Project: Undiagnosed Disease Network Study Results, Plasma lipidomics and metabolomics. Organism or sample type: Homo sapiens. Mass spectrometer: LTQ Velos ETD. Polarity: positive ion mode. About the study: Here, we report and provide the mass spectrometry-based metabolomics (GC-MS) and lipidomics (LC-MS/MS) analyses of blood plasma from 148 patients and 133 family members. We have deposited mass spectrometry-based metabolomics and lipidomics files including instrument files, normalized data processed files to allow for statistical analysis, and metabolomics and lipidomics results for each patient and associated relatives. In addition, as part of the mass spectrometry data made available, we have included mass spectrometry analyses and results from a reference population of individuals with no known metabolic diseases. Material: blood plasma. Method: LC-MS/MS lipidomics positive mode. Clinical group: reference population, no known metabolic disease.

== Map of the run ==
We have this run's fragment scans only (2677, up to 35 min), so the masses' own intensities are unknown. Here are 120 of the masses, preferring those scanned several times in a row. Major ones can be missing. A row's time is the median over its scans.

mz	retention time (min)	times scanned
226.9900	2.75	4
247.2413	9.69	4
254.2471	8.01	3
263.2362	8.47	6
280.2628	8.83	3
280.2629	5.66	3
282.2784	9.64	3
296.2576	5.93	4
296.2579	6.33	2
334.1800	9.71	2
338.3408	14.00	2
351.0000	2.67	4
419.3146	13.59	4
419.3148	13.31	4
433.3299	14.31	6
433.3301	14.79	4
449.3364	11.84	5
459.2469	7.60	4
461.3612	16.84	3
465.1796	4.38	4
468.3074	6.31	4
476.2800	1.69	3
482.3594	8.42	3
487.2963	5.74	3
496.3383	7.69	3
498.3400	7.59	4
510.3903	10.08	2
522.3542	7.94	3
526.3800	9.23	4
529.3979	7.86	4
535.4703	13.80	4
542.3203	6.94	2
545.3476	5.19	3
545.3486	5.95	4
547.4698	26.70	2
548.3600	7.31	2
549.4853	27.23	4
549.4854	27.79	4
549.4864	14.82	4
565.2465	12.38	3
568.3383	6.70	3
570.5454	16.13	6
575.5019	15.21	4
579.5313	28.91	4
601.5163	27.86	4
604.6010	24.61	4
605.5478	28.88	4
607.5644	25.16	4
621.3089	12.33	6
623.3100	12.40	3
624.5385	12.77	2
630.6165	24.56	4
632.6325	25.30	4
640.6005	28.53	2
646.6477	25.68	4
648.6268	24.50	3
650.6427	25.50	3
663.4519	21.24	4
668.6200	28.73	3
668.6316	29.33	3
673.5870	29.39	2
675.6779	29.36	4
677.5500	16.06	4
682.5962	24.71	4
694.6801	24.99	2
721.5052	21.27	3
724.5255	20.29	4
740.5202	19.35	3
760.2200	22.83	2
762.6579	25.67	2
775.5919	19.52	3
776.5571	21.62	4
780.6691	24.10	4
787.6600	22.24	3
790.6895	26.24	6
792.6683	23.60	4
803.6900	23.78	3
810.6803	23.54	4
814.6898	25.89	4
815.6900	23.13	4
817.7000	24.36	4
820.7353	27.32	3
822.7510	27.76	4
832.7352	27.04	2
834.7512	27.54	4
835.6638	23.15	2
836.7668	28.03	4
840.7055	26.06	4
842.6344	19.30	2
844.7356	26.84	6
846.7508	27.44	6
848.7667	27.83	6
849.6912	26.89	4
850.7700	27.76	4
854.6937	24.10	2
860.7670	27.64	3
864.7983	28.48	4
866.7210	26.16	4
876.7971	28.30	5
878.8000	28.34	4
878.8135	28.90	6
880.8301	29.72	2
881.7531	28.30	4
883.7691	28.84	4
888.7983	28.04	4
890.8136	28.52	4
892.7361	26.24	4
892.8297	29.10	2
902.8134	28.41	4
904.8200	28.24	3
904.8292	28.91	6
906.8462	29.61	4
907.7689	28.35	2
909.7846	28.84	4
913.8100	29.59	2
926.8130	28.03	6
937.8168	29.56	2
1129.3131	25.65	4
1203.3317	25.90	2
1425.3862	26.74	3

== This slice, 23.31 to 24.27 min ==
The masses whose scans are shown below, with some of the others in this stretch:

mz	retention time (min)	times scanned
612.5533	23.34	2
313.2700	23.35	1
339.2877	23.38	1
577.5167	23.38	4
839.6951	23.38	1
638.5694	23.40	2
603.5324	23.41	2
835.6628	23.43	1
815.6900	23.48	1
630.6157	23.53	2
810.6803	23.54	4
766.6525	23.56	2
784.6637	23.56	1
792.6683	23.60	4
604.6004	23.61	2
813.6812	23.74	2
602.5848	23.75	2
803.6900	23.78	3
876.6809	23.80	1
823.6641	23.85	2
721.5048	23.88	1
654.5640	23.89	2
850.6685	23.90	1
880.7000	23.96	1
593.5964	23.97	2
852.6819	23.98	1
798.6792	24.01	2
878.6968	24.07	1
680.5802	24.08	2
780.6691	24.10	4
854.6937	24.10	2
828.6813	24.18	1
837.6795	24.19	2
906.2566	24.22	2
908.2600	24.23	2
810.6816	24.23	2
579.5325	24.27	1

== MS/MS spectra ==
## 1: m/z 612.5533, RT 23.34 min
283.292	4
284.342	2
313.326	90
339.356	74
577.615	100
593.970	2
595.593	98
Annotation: Best ion formula, uncertain: C37H74NO5+. This scan alone may not settle the call. Much of the strong signal is not assigned to this ion.

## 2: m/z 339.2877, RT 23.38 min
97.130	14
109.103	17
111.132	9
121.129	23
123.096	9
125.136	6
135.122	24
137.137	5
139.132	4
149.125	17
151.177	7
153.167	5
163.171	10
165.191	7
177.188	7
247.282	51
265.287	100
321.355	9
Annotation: Best ion formula, uncertain: C21H39O3+.

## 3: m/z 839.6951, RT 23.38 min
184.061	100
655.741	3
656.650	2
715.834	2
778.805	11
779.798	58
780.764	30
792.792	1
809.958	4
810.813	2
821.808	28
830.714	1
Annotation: Best ion formula, uncertain: C49H96N2O6P+. This scan alone may not settle the call. Much of the strong signal is not assigned to this ion.

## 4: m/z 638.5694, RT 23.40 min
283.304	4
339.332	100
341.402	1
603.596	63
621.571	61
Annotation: Best ion formula, uncertain: C39H76NO5+. This scan alone may not settle the call. Much of the strong signal is not assigned to this ion.

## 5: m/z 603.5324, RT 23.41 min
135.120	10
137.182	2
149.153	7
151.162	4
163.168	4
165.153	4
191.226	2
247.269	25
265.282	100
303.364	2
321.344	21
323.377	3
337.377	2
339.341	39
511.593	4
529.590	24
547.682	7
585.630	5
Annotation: Best ion formula, uncertain: C39H71O4+.

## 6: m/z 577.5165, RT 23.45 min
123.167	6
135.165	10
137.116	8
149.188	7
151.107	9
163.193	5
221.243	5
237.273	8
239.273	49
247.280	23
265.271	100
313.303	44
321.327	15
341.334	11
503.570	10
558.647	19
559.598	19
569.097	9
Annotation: Ion formula C37H69O4+; adduct and structure open. This scan alone may not settle the call.

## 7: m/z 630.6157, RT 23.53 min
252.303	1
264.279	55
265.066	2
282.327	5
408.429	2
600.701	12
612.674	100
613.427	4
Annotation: Ion formula C42H80NO2+; adduct and structure open. This scan alone may not settle the call. Much of the strong signal is not assigned to this ion.

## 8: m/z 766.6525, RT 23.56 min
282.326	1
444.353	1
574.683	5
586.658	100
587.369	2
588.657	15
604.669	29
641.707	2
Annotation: Ion formula C46H88NO7+; adduct and structure open. This scan alone may not settle the call.

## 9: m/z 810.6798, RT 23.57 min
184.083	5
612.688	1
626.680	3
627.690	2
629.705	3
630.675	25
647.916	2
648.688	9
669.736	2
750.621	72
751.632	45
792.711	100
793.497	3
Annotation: Best ion formula, uncertain: C48H92NO8+. This scan alone may not settle the call.

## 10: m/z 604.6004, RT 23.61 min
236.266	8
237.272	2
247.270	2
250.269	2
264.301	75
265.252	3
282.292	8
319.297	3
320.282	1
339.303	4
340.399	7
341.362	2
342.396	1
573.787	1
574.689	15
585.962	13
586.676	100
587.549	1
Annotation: Ion formula C40H78NO2+; adduct and structure open. This scan alone may not settle the call. Much of the strong signal is not assigned to this ion.

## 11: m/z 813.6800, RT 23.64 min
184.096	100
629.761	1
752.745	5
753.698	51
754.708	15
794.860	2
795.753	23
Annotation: Ion C47H94N2O6P+, likely [M+H]+ of C47H93N2O6P; structure open. Likely class: Sphingolipids.
Peak assignments: 184.096: C9H14NO3+

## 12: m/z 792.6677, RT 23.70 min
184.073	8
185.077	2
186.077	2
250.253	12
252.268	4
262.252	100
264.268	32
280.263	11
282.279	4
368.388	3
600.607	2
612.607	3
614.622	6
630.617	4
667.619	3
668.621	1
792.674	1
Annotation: A weak lead: HexCer 42:2;O2, C48H91NO8, [M+H-H2O]+.
Peak assignments: 250.253: C17H32N+; 262.252: C18H32N+; 264.268: C18H34N+; 280.263: C18H34NO+; 614.622: C42H80NO+; 792.674: precursor

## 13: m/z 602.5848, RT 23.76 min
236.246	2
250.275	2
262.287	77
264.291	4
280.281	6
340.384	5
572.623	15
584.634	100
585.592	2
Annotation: Ion formula C40H76NO2+; adduct and structure open. This scan alone may not settle the call. Much of the strong signal is not assigned to this ion.

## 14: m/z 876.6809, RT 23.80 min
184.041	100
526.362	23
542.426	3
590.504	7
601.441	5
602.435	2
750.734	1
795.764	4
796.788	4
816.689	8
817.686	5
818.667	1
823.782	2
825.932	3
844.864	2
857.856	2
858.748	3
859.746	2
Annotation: Best ion formula, uncertain: C52H95NO7P+. This scan alone may not settle the call.

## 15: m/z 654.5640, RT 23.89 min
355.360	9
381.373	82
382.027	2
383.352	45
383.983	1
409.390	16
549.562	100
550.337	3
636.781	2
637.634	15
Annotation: Ion formula C39H76NO6+; adduct and structure open. Likely class: Glycerolipids. This scan alone may not settle the call.
Peak assignments: 381.373: C25H49O2+; 383.352: C24H47O3+

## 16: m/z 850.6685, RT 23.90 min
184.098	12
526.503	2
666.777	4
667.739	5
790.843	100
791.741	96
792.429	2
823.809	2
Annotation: Best ion formula, uncertain: C50H93NO7P+. This scan alone may not settle the call. Much of the strong signal is not assigned to this ion.

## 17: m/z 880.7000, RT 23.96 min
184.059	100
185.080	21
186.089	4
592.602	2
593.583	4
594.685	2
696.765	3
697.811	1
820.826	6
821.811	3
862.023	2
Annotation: Best ion formula, uncertain: C52H97NO7P+. The selected precursor is its M+2 isotope peak.

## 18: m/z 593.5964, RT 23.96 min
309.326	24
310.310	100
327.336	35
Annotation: [M+H]+ of C38H76N2O2; probably CCCCCCCCCCCCCCCCCC(=O)NCCNC(=O)CCCCCCCCCCCCCCCCC or a near isomer. Likely class: Fatty Acyls.
Peak assignments: 309.326: C20H41N2+; 310.310: C20H40NO+; 327.336: C20H43N2O+

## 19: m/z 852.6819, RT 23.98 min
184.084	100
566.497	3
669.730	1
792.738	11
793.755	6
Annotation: Best ion formula, uncertain: C50H95NO7P+. This scan alone may not settle the call.

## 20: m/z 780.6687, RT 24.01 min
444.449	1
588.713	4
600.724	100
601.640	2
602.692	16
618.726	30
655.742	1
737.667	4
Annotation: Ion formula C47H90NO7+; adduct and structure open. This scan alone may not settle the call. Much of the strong signal is not assigned to this ion.

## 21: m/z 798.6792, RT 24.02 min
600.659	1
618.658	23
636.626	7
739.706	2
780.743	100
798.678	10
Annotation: Ion formula C47H92NO8+; adduct and structure open. This scan alone may not settle the call. Much of the strong signal is not assigned to this ion.

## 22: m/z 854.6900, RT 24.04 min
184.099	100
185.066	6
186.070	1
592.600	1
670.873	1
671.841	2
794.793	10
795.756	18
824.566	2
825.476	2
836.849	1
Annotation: Best ion formula, uncertain: C50H95NO7P+. The selected precursor is its M+2 isotope peak.

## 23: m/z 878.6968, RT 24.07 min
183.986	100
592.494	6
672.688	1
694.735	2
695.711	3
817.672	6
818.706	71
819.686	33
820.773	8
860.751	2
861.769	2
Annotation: Best ion formula, uncertain: C52H97NO7P+. This scan alone may not settle the call.

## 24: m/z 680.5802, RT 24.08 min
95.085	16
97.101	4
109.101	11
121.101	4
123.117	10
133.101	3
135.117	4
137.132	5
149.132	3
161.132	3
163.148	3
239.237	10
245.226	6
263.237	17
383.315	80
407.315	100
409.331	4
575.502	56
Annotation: Ion C41H78NO6+, likely [M+NH4]+ of C41H74O6; structure open. Likely class: Glycerolipids.
Peak assignments: 95.085: C7H11+; 109.101: C8H13+; 121.101: C9H13+; 123.117: C9H15+; 137.132: C10H17+; 239.237: C16H31O+; 245.226: C18H29+; 263.237: C18H31O+; 383.315: C23H43O4+; 407.315: C25H43O4+; 409.331: C25H45O4+; 575.502: C37H67O4+

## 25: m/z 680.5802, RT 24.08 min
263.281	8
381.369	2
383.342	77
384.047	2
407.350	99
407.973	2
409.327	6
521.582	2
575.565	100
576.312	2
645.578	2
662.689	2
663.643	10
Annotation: Ion formula C41H78NO6+; adduct and structure open. Likely class: Glycerolipids. This scan alone may not settle the call.
Peak assignments: 407.350: C26H47O3+

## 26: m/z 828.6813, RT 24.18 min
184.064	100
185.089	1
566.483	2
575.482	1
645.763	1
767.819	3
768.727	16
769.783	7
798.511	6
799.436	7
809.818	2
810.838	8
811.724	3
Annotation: Ion formula C48H95NO7P+; adduct and structure open. This scan alone may not settle the call.

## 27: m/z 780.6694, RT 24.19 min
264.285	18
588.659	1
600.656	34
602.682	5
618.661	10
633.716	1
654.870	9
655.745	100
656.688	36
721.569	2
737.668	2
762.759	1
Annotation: Ion formula C47H90NO7+; adduct and structure open. This scan alone may not settle the call.

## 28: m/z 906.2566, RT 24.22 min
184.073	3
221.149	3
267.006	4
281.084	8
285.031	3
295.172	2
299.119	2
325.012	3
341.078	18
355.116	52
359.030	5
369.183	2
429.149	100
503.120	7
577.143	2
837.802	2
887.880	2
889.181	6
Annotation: Reads as siloxane background ion. This scan alone may not settle the call.

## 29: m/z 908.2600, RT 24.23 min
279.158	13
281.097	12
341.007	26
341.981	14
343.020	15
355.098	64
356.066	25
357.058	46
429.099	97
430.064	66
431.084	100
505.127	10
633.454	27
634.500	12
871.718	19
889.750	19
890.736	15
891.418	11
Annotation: Reads as siloxane background ion. This scan alone may not settle the call.

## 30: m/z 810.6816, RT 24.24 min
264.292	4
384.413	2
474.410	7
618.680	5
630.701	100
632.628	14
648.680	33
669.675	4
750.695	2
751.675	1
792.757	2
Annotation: Ion formula C48H92NO8+; adduct and structure open. Likely class: Sphingolipids. This scan alone may not settle the call.

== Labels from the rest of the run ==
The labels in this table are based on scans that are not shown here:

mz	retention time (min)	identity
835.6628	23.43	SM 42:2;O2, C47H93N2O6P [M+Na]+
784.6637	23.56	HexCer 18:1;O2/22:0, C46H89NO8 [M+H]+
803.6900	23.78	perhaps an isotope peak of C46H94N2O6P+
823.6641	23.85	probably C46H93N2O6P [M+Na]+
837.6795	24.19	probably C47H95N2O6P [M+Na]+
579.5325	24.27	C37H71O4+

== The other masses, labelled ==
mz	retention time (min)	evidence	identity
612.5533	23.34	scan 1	tentatively C37H74NO5+ (the spectrum may be mixed)
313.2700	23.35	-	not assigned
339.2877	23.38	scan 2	tentatively C21H39O3+
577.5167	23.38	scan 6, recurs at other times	probably C37H69O4+ (perhaps background, or a peak's tail)
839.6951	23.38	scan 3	tentatively C49H96N2O6P+ (the spectrum may be mixed)
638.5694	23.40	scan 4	tentatively C39H76NO5+ (the spectrum may be mixed)
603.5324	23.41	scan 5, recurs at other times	tentatively C39H71O4+ (perhaps background, or a peak's tail)
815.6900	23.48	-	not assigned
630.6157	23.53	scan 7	probably C42H80NO2+ (the spectrum may be mixed)
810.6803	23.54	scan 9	tentatively C48H92NO8+
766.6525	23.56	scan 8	probably C46H88NO7+
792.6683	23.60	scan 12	tentatively HexCer 42:2;O2, C48H91NO8 [M+H-H2O]+
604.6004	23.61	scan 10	probably C40H78NO2+ (the spectrum may be mixed)
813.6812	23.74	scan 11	probably C47H93N2O6P [M+H]+
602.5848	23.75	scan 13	probably C40H76NO2+ (the spectrum may be mixed)
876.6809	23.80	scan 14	tentatively C52H95NO7P+
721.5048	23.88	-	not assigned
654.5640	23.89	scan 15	probably C39H76NO6+
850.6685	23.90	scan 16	tentatively C50H93NO7P+ (the spectrum may be mixed)
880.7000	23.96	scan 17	perhaps an isotope peak of C52H97NO7P+
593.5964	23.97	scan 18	likely CCCCCCCCCCCCCCCCCC(=O)NCCNC(=O)CCCCCCCCCCCCCCCCC or an isomer, C38H76N2O2 [M+H]+, usually a lab contaminant
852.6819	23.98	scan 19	tentatively C50H95NO7P+
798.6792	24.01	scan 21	probably C47H92NO8+ (the spectrum may be mixed)
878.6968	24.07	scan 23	tentatively C52H97NO7P+
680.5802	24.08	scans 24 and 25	probably C41H74O6 [M+NH4]+
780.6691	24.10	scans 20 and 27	probably C47H90NO7+ (the spectrum may be mixed)
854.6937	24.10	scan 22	perhaps an isotope peak of C50H95NO7P+
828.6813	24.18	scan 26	probably C48H95NO7P+
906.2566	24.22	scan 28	probably a siloxane background ion
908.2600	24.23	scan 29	probably a siloxane background ion
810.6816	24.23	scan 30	probably C48H92NO8+